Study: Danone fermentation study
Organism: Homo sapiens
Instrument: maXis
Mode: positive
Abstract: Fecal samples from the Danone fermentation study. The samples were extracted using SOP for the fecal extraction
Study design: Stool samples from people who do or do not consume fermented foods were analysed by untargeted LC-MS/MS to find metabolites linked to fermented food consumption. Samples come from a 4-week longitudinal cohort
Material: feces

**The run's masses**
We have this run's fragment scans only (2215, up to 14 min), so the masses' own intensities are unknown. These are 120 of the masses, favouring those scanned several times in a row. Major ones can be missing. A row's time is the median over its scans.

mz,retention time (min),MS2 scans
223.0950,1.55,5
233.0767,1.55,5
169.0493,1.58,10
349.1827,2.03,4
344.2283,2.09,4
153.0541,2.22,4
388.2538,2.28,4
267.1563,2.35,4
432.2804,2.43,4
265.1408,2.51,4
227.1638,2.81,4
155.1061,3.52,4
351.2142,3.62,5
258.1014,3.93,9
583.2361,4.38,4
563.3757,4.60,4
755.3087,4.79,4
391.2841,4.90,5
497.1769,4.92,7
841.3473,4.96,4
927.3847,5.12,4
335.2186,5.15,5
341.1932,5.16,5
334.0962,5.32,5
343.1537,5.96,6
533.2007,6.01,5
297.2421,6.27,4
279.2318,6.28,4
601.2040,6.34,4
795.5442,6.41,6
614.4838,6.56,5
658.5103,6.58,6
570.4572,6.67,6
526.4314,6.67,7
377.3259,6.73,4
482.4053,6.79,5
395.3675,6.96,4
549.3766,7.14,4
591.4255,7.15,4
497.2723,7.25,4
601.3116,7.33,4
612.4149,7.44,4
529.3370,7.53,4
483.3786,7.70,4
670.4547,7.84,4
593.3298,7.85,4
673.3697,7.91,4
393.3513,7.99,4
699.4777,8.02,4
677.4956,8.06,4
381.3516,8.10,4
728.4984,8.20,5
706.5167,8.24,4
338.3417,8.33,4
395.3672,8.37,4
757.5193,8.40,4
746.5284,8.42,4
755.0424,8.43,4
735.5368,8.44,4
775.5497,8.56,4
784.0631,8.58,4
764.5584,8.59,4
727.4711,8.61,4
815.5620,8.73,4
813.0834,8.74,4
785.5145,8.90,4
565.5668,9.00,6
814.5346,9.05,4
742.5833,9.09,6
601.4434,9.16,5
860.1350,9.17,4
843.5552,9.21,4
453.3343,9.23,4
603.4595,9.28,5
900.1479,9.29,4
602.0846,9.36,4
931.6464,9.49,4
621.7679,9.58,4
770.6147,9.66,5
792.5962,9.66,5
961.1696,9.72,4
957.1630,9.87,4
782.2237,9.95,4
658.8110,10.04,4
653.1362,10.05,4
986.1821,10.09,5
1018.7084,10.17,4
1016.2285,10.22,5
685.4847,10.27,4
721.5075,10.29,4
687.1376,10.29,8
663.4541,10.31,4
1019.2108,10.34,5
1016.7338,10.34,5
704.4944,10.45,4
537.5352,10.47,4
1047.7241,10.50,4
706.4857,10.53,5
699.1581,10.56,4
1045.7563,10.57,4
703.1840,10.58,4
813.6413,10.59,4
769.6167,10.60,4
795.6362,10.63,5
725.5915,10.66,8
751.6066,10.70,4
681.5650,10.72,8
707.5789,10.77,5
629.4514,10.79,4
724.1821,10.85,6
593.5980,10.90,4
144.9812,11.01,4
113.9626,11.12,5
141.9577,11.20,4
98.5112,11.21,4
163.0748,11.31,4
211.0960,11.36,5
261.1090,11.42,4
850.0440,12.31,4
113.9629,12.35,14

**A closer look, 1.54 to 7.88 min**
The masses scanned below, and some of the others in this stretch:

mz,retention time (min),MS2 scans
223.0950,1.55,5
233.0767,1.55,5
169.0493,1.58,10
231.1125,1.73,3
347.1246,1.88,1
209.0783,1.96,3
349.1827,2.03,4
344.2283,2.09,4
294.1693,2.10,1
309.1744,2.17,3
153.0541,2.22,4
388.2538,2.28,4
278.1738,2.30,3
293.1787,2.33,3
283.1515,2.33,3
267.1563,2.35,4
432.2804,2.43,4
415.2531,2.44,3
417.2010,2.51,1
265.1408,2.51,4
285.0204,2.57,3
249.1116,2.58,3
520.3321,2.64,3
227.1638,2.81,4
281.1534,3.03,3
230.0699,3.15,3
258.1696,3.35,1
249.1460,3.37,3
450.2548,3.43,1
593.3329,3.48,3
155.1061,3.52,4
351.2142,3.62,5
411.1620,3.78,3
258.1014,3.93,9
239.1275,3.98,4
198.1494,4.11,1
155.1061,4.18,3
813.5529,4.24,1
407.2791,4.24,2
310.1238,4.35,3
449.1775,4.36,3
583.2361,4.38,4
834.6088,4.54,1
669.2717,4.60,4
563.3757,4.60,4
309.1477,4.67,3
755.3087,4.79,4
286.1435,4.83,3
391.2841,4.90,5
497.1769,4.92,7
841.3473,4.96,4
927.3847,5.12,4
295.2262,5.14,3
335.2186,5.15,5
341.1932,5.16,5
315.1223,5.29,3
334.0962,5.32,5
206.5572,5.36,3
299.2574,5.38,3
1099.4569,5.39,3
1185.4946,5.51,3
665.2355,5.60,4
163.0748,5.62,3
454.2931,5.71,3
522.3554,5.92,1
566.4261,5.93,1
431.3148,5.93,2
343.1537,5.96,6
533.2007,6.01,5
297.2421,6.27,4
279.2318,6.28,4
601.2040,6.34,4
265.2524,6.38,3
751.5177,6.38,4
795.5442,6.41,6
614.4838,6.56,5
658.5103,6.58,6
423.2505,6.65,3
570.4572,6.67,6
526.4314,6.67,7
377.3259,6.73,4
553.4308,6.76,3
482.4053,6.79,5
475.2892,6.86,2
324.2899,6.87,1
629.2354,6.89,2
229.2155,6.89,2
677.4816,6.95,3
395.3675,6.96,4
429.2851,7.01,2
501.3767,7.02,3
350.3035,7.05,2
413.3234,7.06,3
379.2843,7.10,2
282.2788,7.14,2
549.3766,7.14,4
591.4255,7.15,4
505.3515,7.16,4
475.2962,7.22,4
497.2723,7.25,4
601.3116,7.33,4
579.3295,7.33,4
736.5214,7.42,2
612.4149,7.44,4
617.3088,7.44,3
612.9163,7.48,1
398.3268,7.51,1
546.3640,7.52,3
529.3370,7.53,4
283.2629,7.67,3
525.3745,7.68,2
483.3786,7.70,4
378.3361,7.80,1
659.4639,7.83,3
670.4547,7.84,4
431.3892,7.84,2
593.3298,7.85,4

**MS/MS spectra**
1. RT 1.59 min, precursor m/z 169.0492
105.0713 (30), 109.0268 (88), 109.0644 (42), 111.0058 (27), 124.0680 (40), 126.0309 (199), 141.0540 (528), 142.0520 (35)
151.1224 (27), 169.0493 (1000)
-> Likely formula C8H8O4 ([M+H]+, ion C8H9O4+). Confidence 1.00.
Structure candidates for C8H8O4 [M+H]+, most likely first:
  2,6-Dimethoxyquinone, COC1=CC(=O)C=C(OC)C1=O (0.35)
  3-methoxy-6-methylcyclohex-5-ene-1,2,4-trione, COC1C(=O)C=C(C)C(=O)C1=O (0.07)
  something else (0.58)
Peak formulas, by exact mass:
  126.0309 C6H6O3+•
  141.0540 C7H9O3+ (loss of CO)
  169.0493 precursor

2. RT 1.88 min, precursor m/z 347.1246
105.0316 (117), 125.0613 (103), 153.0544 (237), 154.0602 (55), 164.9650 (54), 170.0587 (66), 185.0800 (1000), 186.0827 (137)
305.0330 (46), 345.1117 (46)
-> Tentative composition C20H20NaO4+. Another ion of the same compound would help confirm this. Confidence 0.61.
Peak formulas, by exact mass:
  105.0316 C5H6NaO+
  153.0544 C8H9O3+
  185.0800 C9H13O4+

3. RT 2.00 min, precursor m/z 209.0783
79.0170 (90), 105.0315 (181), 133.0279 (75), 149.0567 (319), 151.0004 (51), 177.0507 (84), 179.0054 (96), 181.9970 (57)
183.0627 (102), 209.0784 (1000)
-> Composition C9H14NaO4+; not identified further. Confidence 0.93.
Peak formulas, by exact mass:
  79.0170 C5H3O+
  105.0315 C5H6NaO+
  149.0567 C7H10NaO2+ (loss of C2H4O2)
  151.0004 C5H4NaO4+ (loss of C4H10)
  183.0627 C7H12NaO4+ (loss of C2H2)
  209.0784 precursor

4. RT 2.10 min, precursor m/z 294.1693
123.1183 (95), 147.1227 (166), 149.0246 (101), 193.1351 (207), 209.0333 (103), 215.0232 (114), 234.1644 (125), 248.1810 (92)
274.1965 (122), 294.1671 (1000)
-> Unknown.

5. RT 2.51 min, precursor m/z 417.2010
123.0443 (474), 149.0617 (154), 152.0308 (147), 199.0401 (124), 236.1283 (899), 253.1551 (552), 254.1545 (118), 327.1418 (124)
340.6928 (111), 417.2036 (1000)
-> Tentative composition C22H29N2O6+. Confidence 0.59.
Structure candidates for C22H28N2O6 [M+H]+, most likely first:
  O=C(CCc1ccc(O)cc1O)NCCCCNC(=O)CCc1ccc(O)cc1O (0.14)
  COc1cc(OC)cc(C(=O)NCCCCNC(=O)c2cc(OC)cc(OC)c2)c1 (0.05)
  something else (0.81)
Peak formulas, by exact mass:
  123.0443 C7H7O2+
  236.1283 C13H18NO3+
  253.1551 C13H21N2O3+
  254.1545 C17H20NO+
  417.2036 precursor

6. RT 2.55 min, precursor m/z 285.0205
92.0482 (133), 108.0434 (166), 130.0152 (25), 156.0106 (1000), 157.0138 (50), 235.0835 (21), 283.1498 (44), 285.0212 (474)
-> [M+H]+ of C10H9ClN4O2S: Sulfachloropyridazine, Nc1ccc(S(=O)(=O)Nc2ccc(Cl)nn2)cc1. Confidence 0.91.
Structure candidates for C10H9ClN4O2S [M+H]+, most likely first:
  Sulfachloropyridazine, Nc1ccc(S(=O)(=O)Nc2ccc(Cl)nn2)cc1 (0.91)
  Sulfaclozine, Nc1ccc(S(=O)(=O)Nc2cncc(Cl)n2)cc1 (0.04)
  something else (0.05)
Peak formulas, by exact mass:
  108.0434 C6H6NO+
  156.0106 C6H6NO2S+
  285.0212 precursor

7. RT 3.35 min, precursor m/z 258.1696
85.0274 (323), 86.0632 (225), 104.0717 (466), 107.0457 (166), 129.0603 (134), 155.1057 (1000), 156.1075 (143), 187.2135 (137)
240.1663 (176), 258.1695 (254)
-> Tentative composition C13H24NO4+.

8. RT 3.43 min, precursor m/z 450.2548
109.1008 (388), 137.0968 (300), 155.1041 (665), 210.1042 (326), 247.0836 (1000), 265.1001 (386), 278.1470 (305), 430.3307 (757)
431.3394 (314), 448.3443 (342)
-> Fragments with one fitting formula: 137.0968 C9H13O+, 109.1008 C8H13+.

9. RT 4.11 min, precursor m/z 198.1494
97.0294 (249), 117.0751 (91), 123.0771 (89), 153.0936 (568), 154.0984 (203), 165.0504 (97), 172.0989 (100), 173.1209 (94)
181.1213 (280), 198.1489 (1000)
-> Tentative composition C11H20NO2+.

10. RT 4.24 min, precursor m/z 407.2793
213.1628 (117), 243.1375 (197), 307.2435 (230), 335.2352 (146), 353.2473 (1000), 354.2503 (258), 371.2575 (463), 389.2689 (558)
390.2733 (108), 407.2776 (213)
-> [M+H]+ of C24H38O5. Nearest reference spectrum 3-alpha-7-beta-12-keto, CC(CCC(=O)O)C1CCC2C3C(O)CC4CC(O)CCC4(C)C3CC(=O)C12C; the fit is partial, so an isomer is as likely.
Peak formulas, by exact mass:
  213.1628 C16H21+
  335.2352 C24H31O+
  353.2473 C24H33O2+ (loss of 3 H2O)
  371.2575 C24H35O3+ (loss of 2 H2O)
  389.2689 C24H37O4+ (loss of H2O)
  407.2776 precursor

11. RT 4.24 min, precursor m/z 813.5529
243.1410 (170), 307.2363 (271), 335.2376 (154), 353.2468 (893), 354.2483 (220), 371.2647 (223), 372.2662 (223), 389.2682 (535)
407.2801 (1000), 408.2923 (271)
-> Appears at about the same time as scan 10, and the two masses fit one molecule, C24H38O5, as [M+H]+ there and [2M+H]+ here. That would make the ion C48H77O10+.
Peak formulas, by exact mass:
  335.2376 C24H31O+
  353.2468 C24H33O2+
  372.2662 C24H36O3+•
  389.2682 C24H37O4+
  407.2801 C24H39O5+

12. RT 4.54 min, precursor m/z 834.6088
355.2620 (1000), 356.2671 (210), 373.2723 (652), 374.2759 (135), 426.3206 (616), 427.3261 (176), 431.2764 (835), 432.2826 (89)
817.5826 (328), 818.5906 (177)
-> Composition C48H84NO10+; not identified further. Confidence 0.97. Class: Steroids and steroid derivatives.
Peak formulas, by exact mass:
  355.2620 C24H35O2+
  373.2723 C24H37O3+
  426.3206 C24H44NO5+
  431.2764 C26H39O5+
  817.5826 C48H81O10+ (loss of NH3)
  818.5906 C48H82O10+•

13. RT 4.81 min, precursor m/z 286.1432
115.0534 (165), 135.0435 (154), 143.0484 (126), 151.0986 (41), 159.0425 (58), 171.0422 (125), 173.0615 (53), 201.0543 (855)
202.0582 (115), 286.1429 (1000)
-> Composition C17H20NO3+; not identified further. Confidence 1.00.
Peak formulas, by exact mass:
  115.0534 C9H7+
  135.0435 C8H7O2+
  143.0484 C10H7O+
  201.0543 C12H9O3+ (loss of C5H11N)
  286.1429 precursor

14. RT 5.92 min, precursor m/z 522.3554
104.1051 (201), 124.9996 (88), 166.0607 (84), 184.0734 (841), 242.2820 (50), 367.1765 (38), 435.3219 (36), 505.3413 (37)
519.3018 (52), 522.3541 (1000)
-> Composition C26H53NO7P+; not identified further. Confidence 1.00. Class: Glycerophospholipids.
Peak formulas, by exact mass:
  124.9996 C2H6O4P+
  184.0734 C5H15NO4P+
  435.3219 C23H48O5P+ (loss of C3H5NO2)
  522.3541 precursor

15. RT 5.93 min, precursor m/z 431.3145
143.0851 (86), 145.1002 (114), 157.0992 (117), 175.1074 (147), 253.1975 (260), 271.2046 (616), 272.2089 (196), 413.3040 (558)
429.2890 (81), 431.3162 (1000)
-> Composition C27H43O4+; not identified further. Confidence 0.99.
Peak formulas, by exact mass:
  143.0851 C11H11+
  145.1002 C11H13+
  271.2046 C19H27O+
  413.3040 C27H41O3+ (loss of H2O)
  431.3162 precursor

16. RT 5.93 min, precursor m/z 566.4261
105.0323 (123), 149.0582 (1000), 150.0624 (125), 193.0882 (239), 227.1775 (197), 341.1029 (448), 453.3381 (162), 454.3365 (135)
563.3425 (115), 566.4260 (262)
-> Likely formula C30H55N5O5 ([M+H]+, ion C30H56N5O5+). A better scan would help confirm this. Confidence 0.71.
Structure candidates for C30H55N5O5 [M+H]+, most likely first:
  CC(C)CC1NC(=O)C(CC(C)C)NC(=O)C(CC(C)C)NC(=O)C(CC(C)C)NC(=O)C(CC(C)C)NC1=O (0.09)
  Cyclo-(L-Ile-Leu-Leu-Leu-Leu), CCC(C)C1NC(=O)C(CC(C)C)NC(=O)C(CC(C)C)NC(=O)C(CC(C)C)NC(=O)C(CC(C)C)NC1=O (0.07)
  Viscumamide, CCC(C)C1NC(=O)C(CC(C)C)NC(=O)C(C(C)CC)NC(=O)C(CC(C)C)NC(=O)C(CC(C)C)NC1=O (0.07)
  Clavatustide C, CCC(C)C1NC(=O)C(CC(C)C)NC(=O)C(CC(C)C)NC(=O)C(CC(C)C)NC(=O)C(C(C)CC)NC1=O (0.07)
  something else (0.70)
Peak formulas, by exact mass:
  105.0323 C5H3N3+•
  149.0582 C7H7N3O+•
  193.0882 C14H11N+•
  454.3365 C23H44N5O4+
  566.4260 precursor

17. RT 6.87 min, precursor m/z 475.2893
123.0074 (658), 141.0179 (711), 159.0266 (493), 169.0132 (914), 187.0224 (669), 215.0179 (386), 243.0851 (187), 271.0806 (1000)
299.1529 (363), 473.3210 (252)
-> Likely formula C24H42O9 ([M+H]+, ion C24H43O9+). Confidence 0.93. Class: Carboxylic acids and derivatives.
Structure candidates for C24H42O9 [M+H]+, most likely first:
  CCCCOC(=O)CC(C(=O)OCCCC)C(C(=O)OCCCC)C(O)C(=O)OCCCC (in silico) (0.15)
  something else (0.85)
Peak formulas, by exact mass:
  141.0179 C6H5O4+
  169.0132 C7H5O5+
  187.0224 C7H7O6+
  215.0179 C8H7O7+
  243.0851 C11H15O6+

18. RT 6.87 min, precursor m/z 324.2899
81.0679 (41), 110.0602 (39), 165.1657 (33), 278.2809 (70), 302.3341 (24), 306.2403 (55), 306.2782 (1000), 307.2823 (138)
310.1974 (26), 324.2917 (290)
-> Composition C20H38NO2+; not identified further. Confidence 1.00.
Peak formulas, by exact mass:
  306.2782 C20H36NO+ (loss of H2O)
  324.2917 precursor

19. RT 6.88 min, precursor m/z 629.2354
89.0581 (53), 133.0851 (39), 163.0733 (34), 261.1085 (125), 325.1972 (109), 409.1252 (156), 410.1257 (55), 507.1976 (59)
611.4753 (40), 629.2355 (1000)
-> Tentative composition C34H38NaO10+. Confidence 0.65.
Peak formulas, by exact mass:
  163.0733 C8H12NaO2+
  261.1085 C13H18NaO4+
  507.1976 C27H32NaO8+
  629.2355 precursor

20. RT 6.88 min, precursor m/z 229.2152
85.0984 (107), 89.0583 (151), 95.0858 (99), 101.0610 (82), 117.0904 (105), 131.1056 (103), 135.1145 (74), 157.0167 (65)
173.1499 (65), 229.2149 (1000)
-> Composition C14H29O2+; not identified further. A better scan would help confirm this.

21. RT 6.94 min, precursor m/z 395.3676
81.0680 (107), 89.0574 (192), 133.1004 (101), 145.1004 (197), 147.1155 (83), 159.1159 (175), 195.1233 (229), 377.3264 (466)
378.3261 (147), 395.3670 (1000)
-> Tentative composition C29H47+. A better scan would help confirm this.

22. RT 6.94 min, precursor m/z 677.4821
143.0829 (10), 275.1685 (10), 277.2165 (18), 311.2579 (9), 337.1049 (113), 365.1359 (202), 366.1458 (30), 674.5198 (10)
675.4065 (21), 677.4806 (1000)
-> Tentative composition C34H70NaO11+. Another ion of the same compound would help confirm this.

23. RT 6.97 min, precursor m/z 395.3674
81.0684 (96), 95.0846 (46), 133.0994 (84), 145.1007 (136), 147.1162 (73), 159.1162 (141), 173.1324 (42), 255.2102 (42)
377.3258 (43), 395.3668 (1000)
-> Tentative composition C29H47+. Confidence 0.88.
Structure candidates, most likely first:
  Ikshusterol, CCC(CCC(C)C1CCC2C3C(O)C=C4CC(O)CCC4(C)C3CCC12C)C(C)C as [M+H-2H2O]+ (0.19)
  Stigmast-4-ene-3,6-diol, CCC(CCC(C)C1CCC2C3CC(O)C4=CC(O)CCC4(C)C3CCC12C)C(C)C as [M+H-2H2O]+ (0.04)
  CCC(CCC(C)C1CCC2C3C=CC4=CC=CCC4(C)C3CCC12C)C(C)C as [M+H]+ (0.04)
  something else (0.73)
Peak formulas, by exact mass:
  95.0846 C7H11+
  145.1007 C11H13+
  147.1162 C11H15+
  159.1162 C12H15+
  173.1324 C13H17+
  255.2102 C19H27+
  395.3668 precursor

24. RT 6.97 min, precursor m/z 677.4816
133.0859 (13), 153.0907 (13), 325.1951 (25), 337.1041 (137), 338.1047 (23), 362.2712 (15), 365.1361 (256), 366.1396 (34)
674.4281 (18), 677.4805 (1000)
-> Tentative composition C34H70NaO11+. Another ion of the same compound would help confirm this.

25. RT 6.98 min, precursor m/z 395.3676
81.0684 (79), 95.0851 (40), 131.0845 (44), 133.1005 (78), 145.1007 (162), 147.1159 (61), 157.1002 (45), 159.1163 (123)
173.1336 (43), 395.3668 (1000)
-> Tentative composition C29H47+. Confidence 0.88.
Structure candidates, most likely first:
  Ikshusterol, CCC(CCC(C)C1CCC2C3C(O)C=C4CC(O)CCC4(C)C3CCC12C)C(C)C as [M+H-2H2O]+ (0.19)
  Stigmast-4-ene-3,6-diol, CCC(CCC(C)C1CCC2C3CC(O)C4=CC(O)CCC4(C)C3CCC12C)C(C)C as [M+H-2H2O]+ (0.04)
  CCC(CCC(C)C1CCC2C3C=CC4=CC=CCC4(C)C3CCC12C)C(C)C as [M+H]+ (0.04)
  something else (0.73)
Peak formulas, by exact mass:
  95.0851 C7H11+
  131.0845 C10H11+
  133.1005 C10H13+
  145.1007 C11H13+
  147.1159 C11H15+
  157.1002 C12H13+
  159.1163 C12H15+
  395.3668 precursor

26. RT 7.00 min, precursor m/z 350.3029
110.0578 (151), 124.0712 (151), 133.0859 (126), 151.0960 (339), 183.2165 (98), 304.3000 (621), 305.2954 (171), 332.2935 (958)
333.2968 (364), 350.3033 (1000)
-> Tentative composition C22H40NO2+. A better scan would help confirm this. Confidence 0.83.
Peak formulas, by exact mass:
  304.3000 C21H38N+ (loss of CH2O2)
  332.2935 C22H38NO+ (loss of H2O)
  350.3033 precursor

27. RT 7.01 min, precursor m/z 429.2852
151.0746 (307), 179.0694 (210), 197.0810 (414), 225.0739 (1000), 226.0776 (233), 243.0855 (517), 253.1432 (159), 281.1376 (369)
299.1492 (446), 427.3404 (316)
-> Composition C23H41O7+; not identified further. A better scan would help confirm this.

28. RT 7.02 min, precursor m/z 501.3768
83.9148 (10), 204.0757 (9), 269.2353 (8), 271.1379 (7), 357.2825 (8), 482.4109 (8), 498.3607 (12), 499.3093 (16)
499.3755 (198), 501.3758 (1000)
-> Tentative composition C26H54NaO7+. Another ion of the same compound would help confirm this.

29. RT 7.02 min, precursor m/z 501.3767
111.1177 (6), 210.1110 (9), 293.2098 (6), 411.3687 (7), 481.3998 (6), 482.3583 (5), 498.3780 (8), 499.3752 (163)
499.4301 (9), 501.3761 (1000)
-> Tentative composition C26H54NaO7+. Another ion of the same compound would help confirm this.

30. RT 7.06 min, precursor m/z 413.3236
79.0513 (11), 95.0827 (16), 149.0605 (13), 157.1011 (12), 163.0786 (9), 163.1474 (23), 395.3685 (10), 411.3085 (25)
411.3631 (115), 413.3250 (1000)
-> Fragments with one fitting formula: 163.1474 C12H19+, 157.1011 C12H13+.

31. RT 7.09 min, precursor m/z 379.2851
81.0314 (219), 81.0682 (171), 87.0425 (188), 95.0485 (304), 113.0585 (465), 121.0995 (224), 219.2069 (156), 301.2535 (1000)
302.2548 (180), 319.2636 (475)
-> Composition C23H39O4+; not identified further. A better scan would help confirm this.

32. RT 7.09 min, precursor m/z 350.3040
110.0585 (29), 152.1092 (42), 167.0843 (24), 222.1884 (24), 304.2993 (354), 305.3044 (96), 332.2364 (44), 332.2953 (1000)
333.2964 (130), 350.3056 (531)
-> Likely formula C22H39NO2 ([M+H]+, ion C22H40NO2+). Confidence 0.78.
Peak formulas, by exact mass:
  304.2993 C21H38N+ (loss of CH2O2)
  332.2953 C22H38NO+ (loss of H2O)
  350.3056 precursor

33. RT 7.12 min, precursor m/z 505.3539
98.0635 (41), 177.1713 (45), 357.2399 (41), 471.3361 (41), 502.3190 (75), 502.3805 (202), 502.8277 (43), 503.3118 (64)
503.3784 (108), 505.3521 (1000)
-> Tentative composition C30H49O6+. A better scan would help confirm this.

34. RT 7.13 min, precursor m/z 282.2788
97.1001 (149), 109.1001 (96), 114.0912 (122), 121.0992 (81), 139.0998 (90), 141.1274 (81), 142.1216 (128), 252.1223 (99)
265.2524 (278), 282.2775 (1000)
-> Likely the lipid FA 18:1 amide (C18H35NO, [M+H]+).

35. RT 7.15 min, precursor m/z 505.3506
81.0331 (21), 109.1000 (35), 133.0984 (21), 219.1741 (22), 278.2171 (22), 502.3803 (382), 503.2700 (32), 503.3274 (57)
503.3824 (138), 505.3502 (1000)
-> Tentative composition C30H49O6+. A better scan would help confirm this.

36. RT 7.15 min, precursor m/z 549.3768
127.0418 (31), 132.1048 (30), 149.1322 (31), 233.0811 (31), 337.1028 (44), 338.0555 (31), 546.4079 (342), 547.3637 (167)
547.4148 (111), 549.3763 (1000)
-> Tentative composition C32H53O7+. A better scan would help confirm this.

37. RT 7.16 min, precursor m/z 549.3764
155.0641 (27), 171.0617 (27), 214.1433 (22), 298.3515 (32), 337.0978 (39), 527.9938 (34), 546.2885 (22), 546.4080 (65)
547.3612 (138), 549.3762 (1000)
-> Tentative composition C32H53O7+. A better scan would help confirm this.

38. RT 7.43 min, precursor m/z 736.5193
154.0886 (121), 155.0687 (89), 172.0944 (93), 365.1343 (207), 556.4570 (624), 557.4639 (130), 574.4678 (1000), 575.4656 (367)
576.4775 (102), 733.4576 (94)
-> Composition C36H75NNaO12+; not identified further. Another ion of the same compound would help confirm this. Confidence 0.92.
Peak formulas, by exact mass:
  172.0944 C6H15NNaO3+
  556.4570 C30H63NNaO6+
  574.4678 C32H64NO7+

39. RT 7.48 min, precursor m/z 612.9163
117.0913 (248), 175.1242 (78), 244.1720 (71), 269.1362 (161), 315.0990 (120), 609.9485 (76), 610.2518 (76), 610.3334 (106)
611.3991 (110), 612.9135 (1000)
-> Fragments with one fitting formula: 117.0913 C6H13O2+.

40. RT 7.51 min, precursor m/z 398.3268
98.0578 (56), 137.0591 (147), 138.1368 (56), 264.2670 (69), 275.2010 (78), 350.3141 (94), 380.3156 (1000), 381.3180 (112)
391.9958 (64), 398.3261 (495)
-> Composition C23H44NO4+; not identified further. Confidence 0.97.
Peak formulas, by exact mass:
  137.0591 C8H9O2+
  264.2670 C18H34N+
  380.3156 C23H42NO3+ (loss of H2O)
  398.3261 precursor

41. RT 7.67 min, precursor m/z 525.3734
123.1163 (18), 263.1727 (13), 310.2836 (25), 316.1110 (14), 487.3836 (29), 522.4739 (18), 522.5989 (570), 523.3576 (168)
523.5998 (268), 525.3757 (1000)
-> Tentative composition C28H54NaO7+. A better scan would help confirm this.

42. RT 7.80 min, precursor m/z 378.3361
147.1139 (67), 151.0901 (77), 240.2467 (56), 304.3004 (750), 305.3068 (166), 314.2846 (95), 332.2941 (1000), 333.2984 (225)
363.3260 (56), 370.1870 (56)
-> Likely formula C24H43NO2 ([M+H]+, ion C24H44NO2+). Confidence 0.77.
Peak formulas, by exact mass:
  304.3004 C21H38N+ (loss of C3H6O2)
  314.2846 C22H36N+
  332.2941 C22H38NO+ (loss of C2H6O)

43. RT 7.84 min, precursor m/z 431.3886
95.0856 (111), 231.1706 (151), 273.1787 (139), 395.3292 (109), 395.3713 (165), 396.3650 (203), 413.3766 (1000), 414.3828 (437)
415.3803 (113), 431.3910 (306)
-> Composition C29H51O2+; not identified further. Confidence 0.96.
Peak formulas, by exact mass:
  95.0856 C7H11+
  413.3766 C29H49O+ (loss of H2O)
  431.3910 precursor

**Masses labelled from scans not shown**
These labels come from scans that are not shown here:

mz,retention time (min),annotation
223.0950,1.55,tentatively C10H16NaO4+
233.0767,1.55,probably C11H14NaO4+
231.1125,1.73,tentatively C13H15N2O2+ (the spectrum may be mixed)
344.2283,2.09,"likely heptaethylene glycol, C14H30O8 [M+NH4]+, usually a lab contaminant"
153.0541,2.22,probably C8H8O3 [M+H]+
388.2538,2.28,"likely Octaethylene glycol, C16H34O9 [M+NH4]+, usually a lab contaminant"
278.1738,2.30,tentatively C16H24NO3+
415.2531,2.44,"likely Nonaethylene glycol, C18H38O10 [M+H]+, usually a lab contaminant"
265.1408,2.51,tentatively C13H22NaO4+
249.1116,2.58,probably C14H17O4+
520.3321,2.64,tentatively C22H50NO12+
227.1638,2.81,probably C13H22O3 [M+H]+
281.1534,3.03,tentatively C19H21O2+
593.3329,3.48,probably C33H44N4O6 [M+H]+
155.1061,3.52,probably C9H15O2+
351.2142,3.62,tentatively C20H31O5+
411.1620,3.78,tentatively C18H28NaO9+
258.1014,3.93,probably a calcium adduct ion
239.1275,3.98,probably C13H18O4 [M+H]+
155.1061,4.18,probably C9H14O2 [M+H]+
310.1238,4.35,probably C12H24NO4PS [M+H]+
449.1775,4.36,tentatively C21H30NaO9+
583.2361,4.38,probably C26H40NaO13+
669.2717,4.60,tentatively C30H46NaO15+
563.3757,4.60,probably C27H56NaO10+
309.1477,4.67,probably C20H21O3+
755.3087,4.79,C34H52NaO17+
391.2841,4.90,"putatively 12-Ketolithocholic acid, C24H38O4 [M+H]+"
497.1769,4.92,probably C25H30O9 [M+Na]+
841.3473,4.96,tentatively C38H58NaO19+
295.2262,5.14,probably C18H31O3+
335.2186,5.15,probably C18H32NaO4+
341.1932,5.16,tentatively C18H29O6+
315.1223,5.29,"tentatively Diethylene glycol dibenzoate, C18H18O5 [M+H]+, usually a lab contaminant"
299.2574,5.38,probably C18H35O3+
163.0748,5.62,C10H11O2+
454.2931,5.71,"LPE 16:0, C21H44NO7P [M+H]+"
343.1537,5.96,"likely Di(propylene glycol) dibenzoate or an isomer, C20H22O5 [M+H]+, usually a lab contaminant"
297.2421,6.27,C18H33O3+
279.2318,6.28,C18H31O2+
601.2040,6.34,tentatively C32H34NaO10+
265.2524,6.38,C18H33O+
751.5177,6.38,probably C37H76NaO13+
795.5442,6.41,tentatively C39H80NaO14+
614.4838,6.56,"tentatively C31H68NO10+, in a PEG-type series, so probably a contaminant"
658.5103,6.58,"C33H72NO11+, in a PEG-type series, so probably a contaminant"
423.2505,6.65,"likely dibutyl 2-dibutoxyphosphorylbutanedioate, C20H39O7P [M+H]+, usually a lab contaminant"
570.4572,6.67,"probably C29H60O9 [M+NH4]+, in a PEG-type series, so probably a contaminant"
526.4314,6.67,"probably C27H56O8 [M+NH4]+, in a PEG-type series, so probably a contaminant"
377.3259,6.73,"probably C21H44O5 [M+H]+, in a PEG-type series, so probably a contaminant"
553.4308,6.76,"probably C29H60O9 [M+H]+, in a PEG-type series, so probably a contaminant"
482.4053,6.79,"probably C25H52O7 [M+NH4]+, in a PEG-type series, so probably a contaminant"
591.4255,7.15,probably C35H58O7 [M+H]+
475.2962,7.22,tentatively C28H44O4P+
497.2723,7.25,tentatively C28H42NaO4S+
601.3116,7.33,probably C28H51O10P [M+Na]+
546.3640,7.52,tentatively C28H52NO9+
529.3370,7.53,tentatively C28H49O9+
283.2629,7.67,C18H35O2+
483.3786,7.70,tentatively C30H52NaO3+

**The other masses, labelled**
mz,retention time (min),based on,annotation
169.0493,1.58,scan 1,probably C8H8O4 [M+H]+
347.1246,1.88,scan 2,tentatively C20H20NaO4+
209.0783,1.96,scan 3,C9H14NaO4+
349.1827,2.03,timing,"probably [M+Na]+ of the molecule that gives 344.2283 (likely heptaethylene glycol), usually a lab contaminant"
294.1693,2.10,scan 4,unlabelled
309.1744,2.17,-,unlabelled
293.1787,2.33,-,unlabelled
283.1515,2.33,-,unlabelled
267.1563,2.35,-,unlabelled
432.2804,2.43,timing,"probably [M+NH4]+ of the molecule that gives 415.2531 (likely Nonaethylene glycol), usually a lab contaminant"
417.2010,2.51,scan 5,tentatively C22H29N2O6+
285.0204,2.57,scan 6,"Sulfachloropyridazine, C10H9ClN4O2S [M+H]+, often an added standard"
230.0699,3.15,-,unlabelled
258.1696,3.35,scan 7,tentatively C13H24NO4+
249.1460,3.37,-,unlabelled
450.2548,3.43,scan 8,unlabelled
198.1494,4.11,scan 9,tentatively C11H20NO2+
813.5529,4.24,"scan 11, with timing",probably [2M+H]+ of the molecule that gives 407.2791 (tentatively 3-alpha-7-beta-12-keto or an isomer)
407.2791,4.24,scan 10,"tentatively 3-alpha-7-beta-12-keto or an isomer, C24H38O5 [M+H]+"
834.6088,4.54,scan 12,C48H84NO10+
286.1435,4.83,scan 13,C17H20NO3+
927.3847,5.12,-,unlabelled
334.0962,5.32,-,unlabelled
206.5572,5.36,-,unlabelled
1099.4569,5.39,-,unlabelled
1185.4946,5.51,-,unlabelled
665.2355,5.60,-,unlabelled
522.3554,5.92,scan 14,C26H53NO7P+
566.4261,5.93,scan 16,probably C30H55N5O5 [M+H]+
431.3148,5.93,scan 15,C27H43O4+
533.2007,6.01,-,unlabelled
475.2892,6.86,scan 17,probably C24H42O9 [M+H]+
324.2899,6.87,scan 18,C20H38NO2+
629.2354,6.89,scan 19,tentatively C34H38NaO10+
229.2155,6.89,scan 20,probably C14H29O2+
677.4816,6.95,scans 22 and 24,tentatively C34H70NaO11+
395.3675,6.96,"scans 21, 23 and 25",tentatively C29H47+
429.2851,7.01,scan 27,probably C23H41O7+
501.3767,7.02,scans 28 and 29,tentatively C26H54NaO7+
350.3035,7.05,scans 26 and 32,probably C22H39NO2 [M+H]+
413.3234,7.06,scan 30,unlabelled
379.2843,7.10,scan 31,probably C23H39O4+
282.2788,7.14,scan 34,"likely FA 18:1 amide, C18H35NO [M+H]+, usually a lab contaminant"
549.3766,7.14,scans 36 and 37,tentatively C32H53O7+
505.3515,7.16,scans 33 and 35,tentatively C30H49O6+
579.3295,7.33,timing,probably [M+H]+ of the molecule that gives 601.3116 (C28H51O10P)
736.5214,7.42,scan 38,probably C36H75NNaO12+
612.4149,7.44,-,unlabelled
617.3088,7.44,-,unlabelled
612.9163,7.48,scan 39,unlabelled
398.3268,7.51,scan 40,C23H44NO4+
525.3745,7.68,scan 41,tentatively C28H54NaO7+
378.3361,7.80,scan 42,probably C24H43NO2 [M+H]+
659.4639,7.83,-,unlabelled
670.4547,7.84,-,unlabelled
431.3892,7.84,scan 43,C29H51O2+
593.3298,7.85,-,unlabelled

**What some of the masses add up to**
- At 2.09 min, 2 masses probably come from one molecule, likely heptaethylene glycol (C14H30O8), usually a lab contaminant: 344.2283 [M+NH4]+ and 349.1827 [M+Na]+.
- At 2.44 min, 2 masses probably come from one molecule, likely Nonaethylene glycol (C18H38O10), usually a lab contaminant: 415.2531 [M+H]+ and 432.2804 [M+NH4]+.
- At 4.24 min, 2 masses probably come from one molecule, tentatively 3-alpha-7-beta-12-keto or an isomer (C24H38O5): 407.2791 [M+H]+ and 813.5529 [2M+H]+.
- At 7.33 min, 2 masses probably come from one molecule, C28H51O10P: 601.3116 [M+Na]+ and 579.3295 [M+H]+.